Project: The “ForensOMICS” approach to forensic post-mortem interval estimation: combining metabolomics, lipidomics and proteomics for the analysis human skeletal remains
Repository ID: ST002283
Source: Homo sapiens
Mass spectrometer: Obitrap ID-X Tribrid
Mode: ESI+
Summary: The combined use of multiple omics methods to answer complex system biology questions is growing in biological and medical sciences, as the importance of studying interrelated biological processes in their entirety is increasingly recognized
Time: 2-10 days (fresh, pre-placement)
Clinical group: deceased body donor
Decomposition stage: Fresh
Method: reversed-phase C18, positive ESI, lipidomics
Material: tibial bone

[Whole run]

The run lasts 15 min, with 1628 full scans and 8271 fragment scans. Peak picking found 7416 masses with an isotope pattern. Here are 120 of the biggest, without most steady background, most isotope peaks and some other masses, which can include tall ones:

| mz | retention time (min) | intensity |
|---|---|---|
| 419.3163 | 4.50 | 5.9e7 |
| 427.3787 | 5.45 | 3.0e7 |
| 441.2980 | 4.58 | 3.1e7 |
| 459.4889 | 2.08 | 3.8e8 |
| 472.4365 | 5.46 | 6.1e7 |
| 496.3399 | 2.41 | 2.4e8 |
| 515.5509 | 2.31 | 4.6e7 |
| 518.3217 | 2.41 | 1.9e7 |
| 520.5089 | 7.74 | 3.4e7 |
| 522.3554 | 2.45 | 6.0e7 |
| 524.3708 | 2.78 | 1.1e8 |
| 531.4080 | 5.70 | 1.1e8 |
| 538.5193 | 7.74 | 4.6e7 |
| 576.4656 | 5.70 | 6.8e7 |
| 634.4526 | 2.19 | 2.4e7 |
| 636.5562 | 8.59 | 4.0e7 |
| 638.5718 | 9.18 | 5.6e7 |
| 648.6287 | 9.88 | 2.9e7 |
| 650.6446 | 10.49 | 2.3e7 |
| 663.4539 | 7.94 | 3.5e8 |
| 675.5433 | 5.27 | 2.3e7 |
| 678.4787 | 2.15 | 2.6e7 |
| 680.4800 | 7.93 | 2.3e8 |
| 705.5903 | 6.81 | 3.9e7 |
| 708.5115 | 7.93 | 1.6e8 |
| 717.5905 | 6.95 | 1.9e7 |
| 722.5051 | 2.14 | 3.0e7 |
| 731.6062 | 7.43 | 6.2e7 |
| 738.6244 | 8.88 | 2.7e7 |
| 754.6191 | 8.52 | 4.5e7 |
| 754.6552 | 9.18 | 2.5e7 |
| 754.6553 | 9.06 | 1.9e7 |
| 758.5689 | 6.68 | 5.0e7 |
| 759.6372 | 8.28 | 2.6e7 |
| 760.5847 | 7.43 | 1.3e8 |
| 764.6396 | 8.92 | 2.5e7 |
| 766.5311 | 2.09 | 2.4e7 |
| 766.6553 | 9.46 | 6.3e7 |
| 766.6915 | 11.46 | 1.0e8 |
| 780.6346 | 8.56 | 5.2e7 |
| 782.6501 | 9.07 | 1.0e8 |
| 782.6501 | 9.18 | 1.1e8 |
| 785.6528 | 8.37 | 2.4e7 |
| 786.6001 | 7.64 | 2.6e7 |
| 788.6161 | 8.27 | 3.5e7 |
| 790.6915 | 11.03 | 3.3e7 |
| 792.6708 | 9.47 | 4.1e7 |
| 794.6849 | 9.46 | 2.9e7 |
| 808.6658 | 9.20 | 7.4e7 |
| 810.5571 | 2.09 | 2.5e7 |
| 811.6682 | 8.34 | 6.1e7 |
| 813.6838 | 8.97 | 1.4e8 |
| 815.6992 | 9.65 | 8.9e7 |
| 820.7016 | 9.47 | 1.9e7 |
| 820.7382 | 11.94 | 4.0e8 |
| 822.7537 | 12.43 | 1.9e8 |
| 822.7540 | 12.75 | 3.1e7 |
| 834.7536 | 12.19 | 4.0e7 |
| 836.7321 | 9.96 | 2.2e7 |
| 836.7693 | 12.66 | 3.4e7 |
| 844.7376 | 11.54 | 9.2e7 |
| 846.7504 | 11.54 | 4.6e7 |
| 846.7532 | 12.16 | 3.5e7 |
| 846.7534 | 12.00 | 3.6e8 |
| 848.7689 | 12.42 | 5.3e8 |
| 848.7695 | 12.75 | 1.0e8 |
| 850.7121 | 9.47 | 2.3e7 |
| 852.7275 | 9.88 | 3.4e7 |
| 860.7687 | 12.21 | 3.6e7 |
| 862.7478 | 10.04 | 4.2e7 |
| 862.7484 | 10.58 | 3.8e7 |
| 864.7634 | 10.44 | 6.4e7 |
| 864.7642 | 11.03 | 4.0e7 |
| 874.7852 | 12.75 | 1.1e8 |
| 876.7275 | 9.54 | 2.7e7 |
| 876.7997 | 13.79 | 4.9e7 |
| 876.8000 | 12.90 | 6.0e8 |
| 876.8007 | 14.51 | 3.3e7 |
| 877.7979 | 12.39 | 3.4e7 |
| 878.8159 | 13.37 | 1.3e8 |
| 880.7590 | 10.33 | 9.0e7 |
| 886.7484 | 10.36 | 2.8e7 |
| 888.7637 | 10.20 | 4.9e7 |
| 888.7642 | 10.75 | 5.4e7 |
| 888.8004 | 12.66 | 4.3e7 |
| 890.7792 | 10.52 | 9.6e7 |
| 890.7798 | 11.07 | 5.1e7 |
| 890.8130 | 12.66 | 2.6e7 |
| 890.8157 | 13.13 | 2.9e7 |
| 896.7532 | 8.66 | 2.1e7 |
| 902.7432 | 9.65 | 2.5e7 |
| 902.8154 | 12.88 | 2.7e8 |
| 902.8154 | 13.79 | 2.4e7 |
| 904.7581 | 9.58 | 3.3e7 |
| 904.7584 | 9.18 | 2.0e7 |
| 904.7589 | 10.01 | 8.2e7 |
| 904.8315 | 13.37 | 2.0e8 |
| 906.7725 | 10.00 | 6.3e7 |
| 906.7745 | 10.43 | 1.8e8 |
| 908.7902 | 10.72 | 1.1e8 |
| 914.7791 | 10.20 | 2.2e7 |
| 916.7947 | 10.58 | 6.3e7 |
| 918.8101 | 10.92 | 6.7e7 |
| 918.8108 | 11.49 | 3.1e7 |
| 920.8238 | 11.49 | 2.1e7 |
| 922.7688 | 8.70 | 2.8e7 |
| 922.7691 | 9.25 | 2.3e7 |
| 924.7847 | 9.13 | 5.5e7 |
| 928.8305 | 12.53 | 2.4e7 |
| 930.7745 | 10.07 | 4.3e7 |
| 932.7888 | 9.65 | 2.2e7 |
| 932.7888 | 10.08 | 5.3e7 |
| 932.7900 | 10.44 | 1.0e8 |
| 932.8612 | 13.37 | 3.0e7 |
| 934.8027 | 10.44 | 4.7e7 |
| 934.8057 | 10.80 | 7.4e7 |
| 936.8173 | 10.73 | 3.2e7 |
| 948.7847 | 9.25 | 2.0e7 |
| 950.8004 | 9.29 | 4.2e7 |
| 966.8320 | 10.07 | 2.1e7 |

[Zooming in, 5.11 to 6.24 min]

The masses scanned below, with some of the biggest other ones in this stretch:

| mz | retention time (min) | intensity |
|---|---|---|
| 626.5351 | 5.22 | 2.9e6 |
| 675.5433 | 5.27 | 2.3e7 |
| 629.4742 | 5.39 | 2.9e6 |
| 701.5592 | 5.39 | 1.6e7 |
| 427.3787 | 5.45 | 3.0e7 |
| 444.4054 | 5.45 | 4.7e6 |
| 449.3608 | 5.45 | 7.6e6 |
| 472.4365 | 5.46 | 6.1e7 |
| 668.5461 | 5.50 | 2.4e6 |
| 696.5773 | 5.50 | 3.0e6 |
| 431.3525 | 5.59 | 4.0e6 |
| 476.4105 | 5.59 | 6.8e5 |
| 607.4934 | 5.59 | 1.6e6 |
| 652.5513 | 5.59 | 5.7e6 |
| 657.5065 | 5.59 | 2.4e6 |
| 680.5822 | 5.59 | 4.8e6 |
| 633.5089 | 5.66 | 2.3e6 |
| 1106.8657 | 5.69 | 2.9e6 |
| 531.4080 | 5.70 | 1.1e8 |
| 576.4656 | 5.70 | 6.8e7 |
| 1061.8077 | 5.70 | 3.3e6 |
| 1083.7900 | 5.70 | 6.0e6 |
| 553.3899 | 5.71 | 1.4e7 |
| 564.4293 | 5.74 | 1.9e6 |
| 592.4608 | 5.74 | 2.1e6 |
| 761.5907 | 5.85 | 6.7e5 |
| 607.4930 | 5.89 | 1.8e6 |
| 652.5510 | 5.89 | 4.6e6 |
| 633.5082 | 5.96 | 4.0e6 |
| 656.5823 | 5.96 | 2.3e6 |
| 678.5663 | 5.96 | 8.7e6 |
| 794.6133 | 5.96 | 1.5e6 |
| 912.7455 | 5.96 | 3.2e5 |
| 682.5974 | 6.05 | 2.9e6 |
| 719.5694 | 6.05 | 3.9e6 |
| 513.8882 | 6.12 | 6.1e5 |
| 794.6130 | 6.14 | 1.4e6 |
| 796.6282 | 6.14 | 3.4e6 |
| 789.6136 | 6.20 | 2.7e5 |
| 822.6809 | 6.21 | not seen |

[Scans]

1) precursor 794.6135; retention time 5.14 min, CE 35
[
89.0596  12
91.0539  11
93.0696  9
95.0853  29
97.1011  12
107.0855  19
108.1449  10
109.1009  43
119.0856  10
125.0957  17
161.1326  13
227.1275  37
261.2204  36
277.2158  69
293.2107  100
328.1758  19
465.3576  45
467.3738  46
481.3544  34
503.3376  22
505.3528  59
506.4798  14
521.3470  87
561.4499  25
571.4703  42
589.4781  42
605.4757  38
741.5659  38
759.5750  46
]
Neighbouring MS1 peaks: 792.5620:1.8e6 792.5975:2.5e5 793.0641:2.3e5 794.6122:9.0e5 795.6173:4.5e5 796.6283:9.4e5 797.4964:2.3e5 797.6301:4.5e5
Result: Ion formula probably C46H84NO9+. This ion alone may not settle the call. Estimated probability 0.68.
Assigned peaks: 91.0539 = C7H7+; 93.0696 = C7H9+; 95.0853 = C7H11+; 97.1011 = C7H13+; 107.0855 = C8H11+; 109.1009 = C8H13+; 119.0856 = C9H11+; 125.0957 = C8H13O+; 161.1326 = C12H17+; 227.1275 = C12H19O4+; 261.2204 = C18H29O+; 277.2158 = C18H29O2+; 293.2107 = C18H29O3+; 328.1758 = C16H26NO6+; 465.3576 = C28H49O5+; 467.3738 = C28H51O5+; 505.3528 = C30H49O6+; 521.3470 = C30H49O7+; 561.4499 = C35H61O5+; 571.4703 = C37H63O4+; 605.4757 = C37H65O6+; 741.5659 = C46H77O7+ loss of 2 H2O + NH3; 759.5750 = C46H79O8+ loss of H2O + NH3

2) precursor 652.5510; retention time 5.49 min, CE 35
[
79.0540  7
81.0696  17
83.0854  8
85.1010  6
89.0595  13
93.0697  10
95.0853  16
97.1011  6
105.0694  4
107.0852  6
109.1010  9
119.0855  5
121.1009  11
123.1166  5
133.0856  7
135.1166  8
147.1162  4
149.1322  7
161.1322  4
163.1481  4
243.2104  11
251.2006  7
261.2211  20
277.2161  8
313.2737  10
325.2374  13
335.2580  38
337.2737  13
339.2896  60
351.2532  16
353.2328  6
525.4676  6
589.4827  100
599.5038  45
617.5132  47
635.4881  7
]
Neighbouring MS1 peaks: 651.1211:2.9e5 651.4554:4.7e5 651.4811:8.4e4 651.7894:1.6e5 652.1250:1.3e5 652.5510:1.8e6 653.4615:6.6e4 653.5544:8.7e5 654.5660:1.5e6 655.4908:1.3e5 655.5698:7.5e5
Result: Ion formula probably C39H74NO6+.
Assigned peaks: 79.0540 = C6H7+; 81.0696 = C6H9+; 83.0854 = C6H11+; 85.1010 = C6H13+; 93.0697 = C7H9+; 95.0853 = C7H11+; 97.1011 = C7H13+; 105.0694 = C8H9+; 107.0852 = C8H11+; 109.1010 = C8H13+; 119.0855 = C9H11+; 121.1009 = C9H13+; 123.1166 = C9H15+; 135.1166 = C10H15+; 147.1162 = C11H15+; 149.1322 = C11H17+; 161.1322 = C12H17+; 163.1481 = C12H19+; 243.2104 = C18H27+; 251.2006 = C16H27O2+; 261.2211 = C18H29O+; 277.2161 = C18H29O2+; 313.2737 = C19H37O3+; 325.2374 = C19H33O4+; 335.2580 = C21H35O3+; 337.2737 = C21H37O3+; 339.2896 = C21H39O3+; 351.2532 = C21H35O4+; 353.2328 = C20H33O5+; 525.4676 = C36H61O2+; 589.4827 = C37H65O5+; 599.5038 = C39H67O4+ loss of 2 H2O + NH3; 617.5132 = C39H69O5+ loss of H2O + NH3

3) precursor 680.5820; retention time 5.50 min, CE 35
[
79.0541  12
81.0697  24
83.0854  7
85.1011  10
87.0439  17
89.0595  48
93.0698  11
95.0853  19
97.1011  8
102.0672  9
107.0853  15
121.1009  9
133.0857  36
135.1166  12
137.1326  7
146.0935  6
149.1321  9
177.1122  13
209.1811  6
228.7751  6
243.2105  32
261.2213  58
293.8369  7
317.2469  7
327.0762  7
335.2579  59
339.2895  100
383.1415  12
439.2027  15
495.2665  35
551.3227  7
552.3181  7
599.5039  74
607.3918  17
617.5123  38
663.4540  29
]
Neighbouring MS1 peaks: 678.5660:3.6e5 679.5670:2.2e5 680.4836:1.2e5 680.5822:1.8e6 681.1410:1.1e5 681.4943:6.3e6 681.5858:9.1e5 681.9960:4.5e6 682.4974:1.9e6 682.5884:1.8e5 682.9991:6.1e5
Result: Likely formula C41H74O6 ([M+NH4]+, ion C41H78NO6+). Estimated probability 0.80.
Assigned peaks: 79.0541 = C6H7+; 81.0697 = C6H9+; 83.0854 = C6H11+; 85.1011 = C6H13+; 87.0439 = C4H7O2+; 93.0698 = C7H9+; 95.0853 = C7H11+; 97.1011 = C7H13+; 107.0853 = C8H11+; 121.1009 = C9H13+; 135.1166 = C10H15+; 137.1326 = C10H17+; 149.1321 = C11H17+; 243.2105 = C18H27+; 261.2213 = C18H29O+; 317.2469 = C21H33O2+; 335.2579 = C21H35O3+; 339.2895 = C21H39O3+; 599.5039 = C39H67O4+; 617.5123 = C39H69O5+

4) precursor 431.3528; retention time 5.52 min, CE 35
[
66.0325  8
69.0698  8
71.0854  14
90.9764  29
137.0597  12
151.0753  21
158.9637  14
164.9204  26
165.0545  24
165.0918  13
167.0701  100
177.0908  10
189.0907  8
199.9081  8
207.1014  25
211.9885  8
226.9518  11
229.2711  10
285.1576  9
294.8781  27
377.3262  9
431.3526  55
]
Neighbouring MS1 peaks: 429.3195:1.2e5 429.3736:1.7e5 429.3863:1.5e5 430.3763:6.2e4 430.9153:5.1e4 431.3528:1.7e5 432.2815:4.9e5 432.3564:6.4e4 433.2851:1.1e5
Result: Ion formula probably C28H47O3+. This scan alone may not settle the call. Estimated probability 0.70.
Assigned peaks: 69.0698 = C5H9+; 71.0854 = C5H11+; 137.0597 = C8H9O2+; 151.0753 = C9H11O2+; 165.0545 = C9H9O3+; 167.0701 = C9H11O3+; 177.0908 = C11H13O2+; 189.0907 = C12H13O2+; 207.1014 = C12H15O3+; 431.3526 = C28H47O3+ precursor
Candidates for C28H46O3 [M+H]+, with the chance of each: 0.07 CC1=C(C)C2=C(CCC(C)(CCCC(C)CCCC(C)CCCC(C)C)O2)C(=O)C1=O; 0.04 CC(=CCC1=C(O)C(C)=C(C)C(=O)C1=O)CCCC(C)CCCC(C)CCCC(C)C; 0.03 Cc1c(O)cc2c(c1C)OC(C)(CCCC(C)CCCC(C)CCCC(C)C)CC2=O; 0.86 other

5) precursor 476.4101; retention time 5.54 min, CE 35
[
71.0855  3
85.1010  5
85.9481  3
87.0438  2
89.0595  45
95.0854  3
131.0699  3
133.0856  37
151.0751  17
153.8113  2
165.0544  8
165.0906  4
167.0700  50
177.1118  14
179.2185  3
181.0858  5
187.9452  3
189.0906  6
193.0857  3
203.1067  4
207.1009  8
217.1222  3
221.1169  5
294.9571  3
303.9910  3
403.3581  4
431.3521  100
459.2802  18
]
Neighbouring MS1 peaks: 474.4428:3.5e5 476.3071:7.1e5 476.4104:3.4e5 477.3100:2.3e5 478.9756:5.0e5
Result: Ion formula probably C30H54NO3+. This spectrum alone may not be enough to confirm it. Estimated probability 0.62. The spectrum may be mixed.
Assigned peaks: 85.1010 = C6H13+; 151.0751 = C9H11O2+; 165.0544 = C9H9O3+; 165.0906 = C10H13O2+; 167.0700 = C9H11O3+; 181.0858 = C10H13O3+; 189.0906 = C12H13O2+; 207.1009 = C12H15O3+; 221.1169 = C13H17O3+; 431.3521 = C28H47O3+ loss of C2H7N

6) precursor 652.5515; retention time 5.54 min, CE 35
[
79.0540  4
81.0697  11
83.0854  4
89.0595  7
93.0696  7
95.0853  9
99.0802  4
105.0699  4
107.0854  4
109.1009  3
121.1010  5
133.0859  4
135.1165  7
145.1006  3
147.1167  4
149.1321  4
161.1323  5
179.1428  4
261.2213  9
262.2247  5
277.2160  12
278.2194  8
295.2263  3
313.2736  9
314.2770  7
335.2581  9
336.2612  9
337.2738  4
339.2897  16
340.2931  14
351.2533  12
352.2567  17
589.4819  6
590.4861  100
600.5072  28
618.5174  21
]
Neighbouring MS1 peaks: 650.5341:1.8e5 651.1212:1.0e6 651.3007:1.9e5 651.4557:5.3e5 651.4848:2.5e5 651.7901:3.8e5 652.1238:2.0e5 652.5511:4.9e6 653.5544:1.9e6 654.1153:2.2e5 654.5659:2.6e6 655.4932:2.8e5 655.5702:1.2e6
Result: Ion formula C39H74NO6+; adduct and structure open. This scan alone may not settle the call.

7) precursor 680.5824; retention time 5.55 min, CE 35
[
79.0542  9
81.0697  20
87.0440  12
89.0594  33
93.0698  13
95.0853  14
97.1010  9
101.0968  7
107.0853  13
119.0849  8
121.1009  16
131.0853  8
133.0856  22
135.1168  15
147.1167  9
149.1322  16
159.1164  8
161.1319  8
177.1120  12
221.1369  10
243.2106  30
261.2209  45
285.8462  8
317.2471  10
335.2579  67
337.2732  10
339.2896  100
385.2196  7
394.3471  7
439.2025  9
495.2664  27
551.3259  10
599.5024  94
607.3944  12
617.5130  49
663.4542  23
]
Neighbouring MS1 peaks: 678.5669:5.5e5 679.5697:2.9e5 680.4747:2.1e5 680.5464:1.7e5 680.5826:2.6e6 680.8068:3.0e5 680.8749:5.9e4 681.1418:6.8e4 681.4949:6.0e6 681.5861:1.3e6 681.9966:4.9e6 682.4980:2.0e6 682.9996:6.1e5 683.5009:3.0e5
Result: Likely formula C41H74O6 ([M+NH4]+, ion C41H78NO6+). Estimated probability 0.79.
Assigned peaks: 79.0542 = C6H7+; 81.0697 = C6H9+; 87.0440 = C4H7O2+; 93.0698 = C7H9+; 95.0853 = C7H11+; 97.1010 = C7H13+; 101.0968 = C6H13O+; 107.0853 = C8H11+; 119.0849 = C9H11+; 121.1009 = C9H13+; 131.0853 = C10H11+; 135.1168 = C10H15+; 147.1167 = C11H15+; 149.1322 = C11H17+; 159.1164 = C12H15+; 161.1319 = C12H17+; 243.2106 = C18H27+; 261.2209 = C18H29O+; 317.2471 = C21H33O2+; 335.2579 = C21H35O3+; 337.2732 = C21H37O3+; 339.2896 = C21H39O3+; 599.5024 = C39H67O4+; 617.5130 = C39H69O5+

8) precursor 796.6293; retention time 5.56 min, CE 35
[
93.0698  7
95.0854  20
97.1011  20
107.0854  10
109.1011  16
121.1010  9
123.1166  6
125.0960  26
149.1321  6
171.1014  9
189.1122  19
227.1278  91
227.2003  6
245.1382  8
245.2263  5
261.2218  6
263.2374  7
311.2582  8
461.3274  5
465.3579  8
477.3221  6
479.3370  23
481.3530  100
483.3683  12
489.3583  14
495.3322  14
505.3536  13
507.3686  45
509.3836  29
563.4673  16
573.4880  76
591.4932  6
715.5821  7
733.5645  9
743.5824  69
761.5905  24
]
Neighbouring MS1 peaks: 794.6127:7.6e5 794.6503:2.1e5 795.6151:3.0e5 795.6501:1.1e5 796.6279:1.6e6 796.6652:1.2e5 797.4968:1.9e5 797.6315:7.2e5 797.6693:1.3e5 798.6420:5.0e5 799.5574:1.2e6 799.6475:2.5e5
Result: Ion formula probably C46H86NO9+.
Assigned peaks: 93.0698 = C7H9+; 95.0854 = C7H11+; 97.1011 = C7H13+; 107.0854 = C8H11+; 109.1011 = C8H13+; 121.1010 = C9H13+; 123.1166 = C9H15+; 125.0960 = C8H13O+; 149.1321 = C11H17+; 171.1014 = C9H15O3+; 189.1122 = C9H17O4+; 227.1278 = C12H19O4+; 227.2003 = C14H27O2+; 245.1382 = C12H21O5+; 245.2263 = C18H29+; 261.2218 = C18H29O+; 263.2374 = C18H31O+; 311.2582 = C19H35O3+; 465.3579 = C28H49O5+; 479.3370 = C28H47O6+; 481.3530 = C28H49O6+; 483.3683 = C28H51O6+; 495.3322 = C28H47O7+; 507.3686 = C30H51O6+; 509.3836 = C30H53O6+; 563.4673 = C35H63O5+; 573.4880 = C37H65O4+; 743.5824 = C46H79O7+ loss of 2 H2O + NH3; 761.5905 = C46H81O8+ loss of H2O + NH3

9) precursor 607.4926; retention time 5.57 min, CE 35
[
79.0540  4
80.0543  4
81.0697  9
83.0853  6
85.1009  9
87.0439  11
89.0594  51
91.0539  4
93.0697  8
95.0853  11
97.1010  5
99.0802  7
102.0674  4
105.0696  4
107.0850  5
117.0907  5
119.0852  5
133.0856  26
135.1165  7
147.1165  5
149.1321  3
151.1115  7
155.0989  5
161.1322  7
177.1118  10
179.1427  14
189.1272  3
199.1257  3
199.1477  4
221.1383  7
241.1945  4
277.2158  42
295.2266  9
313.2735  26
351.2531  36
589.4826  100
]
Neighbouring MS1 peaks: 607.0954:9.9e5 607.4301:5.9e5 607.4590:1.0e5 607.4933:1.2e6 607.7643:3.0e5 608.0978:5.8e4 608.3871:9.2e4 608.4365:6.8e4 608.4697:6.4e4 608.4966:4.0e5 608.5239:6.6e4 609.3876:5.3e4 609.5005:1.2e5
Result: Ion formula probably C37H67O6+. The spectrum may be mixed.
Assigned peaks: 79.0540 = C6H7+; 81.0697 = C6H9+; 83.0853 = C6H11+; 85.1009 = C6H13+; 87.0439 = C4H7O2+; 91.0539 = C7H7+; 93.0697 = C7H9+; 95.0853 = C7H11+; 97.1010 = C7H13+; 99.0802 = C6H11O+; 107.0850 = C8H11+; 117.0907 = C6H13O2+; 119.0852 = C9H11+; 135.1165 = C10H15+; 147.1165 = C11H15+; 151.1115 = C10H15O+; 161.1322 = C12H17+; 179.1427 = C12H19O+; 277.2158 = C18H29O2+; 295.2266 = C18H31O3+; 313.2735 = C19H37O3+; 351.2531 = C21H35O4+; 589.4826 = C37H65O5+ loss of H2O

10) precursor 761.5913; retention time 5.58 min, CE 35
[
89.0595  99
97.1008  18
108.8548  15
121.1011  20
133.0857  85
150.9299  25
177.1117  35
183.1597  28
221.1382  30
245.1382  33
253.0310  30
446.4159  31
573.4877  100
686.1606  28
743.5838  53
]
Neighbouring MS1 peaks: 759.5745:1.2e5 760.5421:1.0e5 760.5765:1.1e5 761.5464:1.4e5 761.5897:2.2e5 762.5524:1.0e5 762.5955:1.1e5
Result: Ion formula probably C46H81O8+. Estimated probability 0.56.
Assigned peaks: 97.1008 = C7H13+; 121.1011 = C9H13+; 245.1382 = C12H21O5+; 573.4877 = C37H65O4+

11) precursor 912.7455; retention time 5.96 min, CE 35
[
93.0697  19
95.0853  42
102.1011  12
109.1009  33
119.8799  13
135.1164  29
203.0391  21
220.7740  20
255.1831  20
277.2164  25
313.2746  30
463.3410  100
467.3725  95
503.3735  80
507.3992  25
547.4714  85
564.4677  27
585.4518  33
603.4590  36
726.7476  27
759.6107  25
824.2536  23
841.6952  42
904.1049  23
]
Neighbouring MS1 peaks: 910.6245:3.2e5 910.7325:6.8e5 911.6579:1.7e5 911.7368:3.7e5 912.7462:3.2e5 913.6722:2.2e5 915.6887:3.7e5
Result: Low-mass fragments fit 135.1164 C10H15+, 109.1009 C8H13+, 95.0853 C7H11+, 93.0697 C7H9+.

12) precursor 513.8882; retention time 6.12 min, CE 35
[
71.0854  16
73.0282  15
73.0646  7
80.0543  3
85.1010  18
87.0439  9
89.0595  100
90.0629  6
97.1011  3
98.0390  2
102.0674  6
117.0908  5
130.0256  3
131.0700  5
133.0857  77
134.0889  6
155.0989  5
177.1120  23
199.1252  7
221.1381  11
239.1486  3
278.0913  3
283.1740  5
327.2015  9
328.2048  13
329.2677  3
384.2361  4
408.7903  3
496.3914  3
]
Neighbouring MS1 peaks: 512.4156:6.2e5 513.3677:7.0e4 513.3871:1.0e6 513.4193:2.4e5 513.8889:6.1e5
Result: Low-mass fragments fit 117.0908 C6H13O2+, 89.0595 C4H9O2+, 87.0439 C4H7O2+, 85.1010 C6H13+, 73.0646 C4H9O+, 73.0282 C3H5O2+, 71.0854 C5H11+. The spectrum may be mixed.

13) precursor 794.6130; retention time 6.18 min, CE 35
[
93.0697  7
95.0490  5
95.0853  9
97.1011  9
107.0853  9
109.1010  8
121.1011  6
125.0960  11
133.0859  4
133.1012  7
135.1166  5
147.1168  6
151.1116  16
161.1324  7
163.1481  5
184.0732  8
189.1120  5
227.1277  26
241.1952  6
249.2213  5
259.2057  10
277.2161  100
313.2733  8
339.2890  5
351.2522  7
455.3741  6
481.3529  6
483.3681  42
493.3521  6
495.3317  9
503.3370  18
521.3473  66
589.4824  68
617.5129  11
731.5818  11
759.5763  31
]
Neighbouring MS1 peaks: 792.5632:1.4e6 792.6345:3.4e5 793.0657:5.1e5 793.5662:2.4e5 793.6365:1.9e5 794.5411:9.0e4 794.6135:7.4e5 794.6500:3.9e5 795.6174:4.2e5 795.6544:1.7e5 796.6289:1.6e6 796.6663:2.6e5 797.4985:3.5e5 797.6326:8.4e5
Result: Precursor loses H2O + NH3 to 759.5763. Low-mass fragments fit 161.1324 C12H17+, 151.1116 C10H15O+, 147.1168 C11H15+, 125.0960 C8H13O+, 121.1011 C9H13+, 109.1010 C8H13+, 107.0853 C8H11+, 97.1011 C7H13+, 95.0853 C7H11+, 95.0490 C6H7O+, 93.0697 C7H9+.

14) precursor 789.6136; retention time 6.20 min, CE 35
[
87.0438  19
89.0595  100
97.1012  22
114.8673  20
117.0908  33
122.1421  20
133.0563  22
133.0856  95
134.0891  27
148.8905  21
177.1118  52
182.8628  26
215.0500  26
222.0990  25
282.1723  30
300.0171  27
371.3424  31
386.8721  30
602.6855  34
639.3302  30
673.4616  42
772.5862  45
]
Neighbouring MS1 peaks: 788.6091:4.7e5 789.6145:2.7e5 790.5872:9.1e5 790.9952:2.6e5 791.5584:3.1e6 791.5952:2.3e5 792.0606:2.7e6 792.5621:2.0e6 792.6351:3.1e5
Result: Ion formula probably C40H86NO13+. The selected precursor is its M+1 isotope peak.

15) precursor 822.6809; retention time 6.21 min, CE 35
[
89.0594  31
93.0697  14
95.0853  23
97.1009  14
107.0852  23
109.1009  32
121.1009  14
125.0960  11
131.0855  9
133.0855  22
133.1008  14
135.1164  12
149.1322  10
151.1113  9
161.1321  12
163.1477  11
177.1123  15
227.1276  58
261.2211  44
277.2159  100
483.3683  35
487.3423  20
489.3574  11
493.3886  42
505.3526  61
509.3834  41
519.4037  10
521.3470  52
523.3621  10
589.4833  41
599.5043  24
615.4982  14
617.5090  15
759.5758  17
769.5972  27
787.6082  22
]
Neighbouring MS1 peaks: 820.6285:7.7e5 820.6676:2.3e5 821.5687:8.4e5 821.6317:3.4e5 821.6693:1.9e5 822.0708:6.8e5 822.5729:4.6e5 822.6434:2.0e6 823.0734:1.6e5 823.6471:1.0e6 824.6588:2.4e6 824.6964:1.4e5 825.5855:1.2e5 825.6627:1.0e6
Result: Ion formula probably C49H92NO8+.
Assigned peaks: 93.0697 = C7H9+; 95.0853 = C7H11+; 97.1009 = C7H13+; 107.0852 = C8H11+; 109.1009 = C8H13+; 121.1009 = C9H13+; 125.0960 = C8H13O+; 131.0855 = C10H11+; 135.1164 = C10H15+; 149.1322 = C11H17+; 151.1113 = C10H15O+; 161.1321 = C12H17+; 163.1477 = C12H19+; 227.1276 = C12H19O4+; 261.2211 = C18H29O+; 277.2159 = C18H29O2+; 483.3683 = C28H51O6+; 493.3886 = C30H53O5+; 509.3834 = C30H53O6+; 519.4037 = C32H55O5+; 523.3621 = C30H51O7+; 589.4833 = C37H65O5+

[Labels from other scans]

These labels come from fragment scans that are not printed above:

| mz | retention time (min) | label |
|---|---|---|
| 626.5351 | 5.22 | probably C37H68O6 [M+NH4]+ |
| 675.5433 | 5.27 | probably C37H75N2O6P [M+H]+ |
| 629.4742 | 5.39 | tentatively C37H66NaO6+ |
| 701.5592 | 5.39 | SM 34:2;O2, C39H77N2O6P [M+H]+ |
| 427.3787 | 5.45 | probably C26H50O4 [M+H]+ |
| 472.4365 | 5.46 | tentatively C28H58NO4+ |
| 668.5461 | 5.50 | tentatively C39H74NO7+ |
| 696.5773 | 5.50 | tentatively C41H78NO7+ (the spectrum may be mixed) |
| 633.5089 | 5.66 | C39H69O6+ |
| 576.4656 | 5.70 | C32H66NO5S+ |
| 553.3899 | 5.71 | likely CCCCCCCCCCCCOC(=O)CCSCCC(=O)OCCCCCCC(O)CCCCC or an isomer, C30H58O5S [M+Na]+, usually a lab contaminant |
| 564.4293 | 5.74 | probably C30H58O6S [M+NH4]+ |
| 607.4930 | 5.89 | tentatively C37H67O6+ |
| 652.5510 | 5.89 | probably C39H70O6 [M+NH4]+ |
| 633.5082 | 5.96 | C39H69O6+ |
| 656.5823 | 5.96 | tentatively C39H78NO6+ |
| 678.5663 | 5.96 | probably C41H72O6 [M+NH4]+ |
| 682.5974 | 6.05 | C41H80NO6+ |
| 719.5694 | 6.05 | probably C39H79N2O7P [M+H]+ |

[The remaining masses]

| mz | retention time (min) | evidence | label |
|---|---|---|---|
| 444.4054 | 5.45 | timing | probably [M+NH4]+ of the molecule that gives 427.3787 (C26H50O4) |
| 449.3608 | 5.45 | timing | probably [M+Na]+ of the molecule that gives 427.3787 (C26H50O4) |
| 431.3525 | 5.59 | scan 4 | tentatively C28H47O3+ |
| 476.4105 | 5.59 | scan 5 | tentatively C30H54NO3+ (the spectrum may be mixed) |
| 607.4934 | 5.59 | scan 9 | tentatively C37H67O6+ (the spectrum may be mixed) |
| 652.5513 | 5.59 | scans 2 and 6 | tentatively C39H74NO6+ |
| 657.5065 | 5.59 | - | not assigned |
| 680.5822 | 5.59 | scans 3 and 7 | probably C41H74O6 [M+NH4]+ |
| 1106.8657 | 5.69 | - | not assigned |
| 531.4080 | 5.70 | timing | probably [M+H]+ of the molecule that gives 553.3899 (likely CCCCCCCCCCCCOC(=O)CCSCCC(=O)OCCCCCCC(O)CCCCC or an isomer), usually a lab contaminant |
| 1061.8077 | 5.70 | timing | probably [2M+H]+ of the molecule that gives 553.3899 (likely CCCCCCCCCCCCOC(=O)CCSCCC(=O)OCCCCCCC(O)CCCCC or an isomer), usually a lab contaminant |
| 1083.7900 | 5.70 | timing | probably [2M+Na]+ of the molecule that gives 553.3899 (likely CCCCCCCCCCCCOC(=O)CCSCCC(=O)OCCCCCCC(O)CCCCC or an isomer), usually a lab contaminant |
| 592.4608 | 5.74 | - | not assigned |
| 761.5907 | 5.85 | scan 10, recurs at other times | tentatively C46H81O8+ (perhaps background, or a peak's tail) |
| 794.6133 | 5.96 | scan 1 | tentatively C46H84NO9+ |
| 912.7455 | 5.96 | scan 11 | not assigned |
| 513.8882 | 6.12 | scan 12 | not assigned |
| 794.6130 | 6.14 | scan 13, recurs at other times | not assigned (perhaps background, or a peak's tail) |
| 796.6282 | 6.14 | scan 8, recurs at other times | tentatively C46H86NO9+ (perhaps background, or a peak's tail) |
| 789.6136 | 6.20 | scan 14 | perhaps an isotope peak of C40H86NO13+ |
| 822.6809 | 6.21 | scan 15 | tentatively C49H92NO8+ (not in the survey scan, so doubtful) |

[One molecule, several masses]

- At 5.45 min, 3 masses probably come from one molecule, C26H50O4: 427.3787 [M+H]+, 449.3608 [M+Na]+ and 444.4054 [M+NH4]+.
- At 5.71 min, 4 masses probably come from one molecule, likely CCCCCCCCCCCCOC(=O)CCSCCC(=O)OCCCCCCC(O)CCCCC or an isomer (C30H58O5S), usually a lab contaminant: 553.3899 [M+Na]+, 531.4080 [M+H]+, 1061.8077 [2M+H]+ and 1083.7900 [2M+Na]+.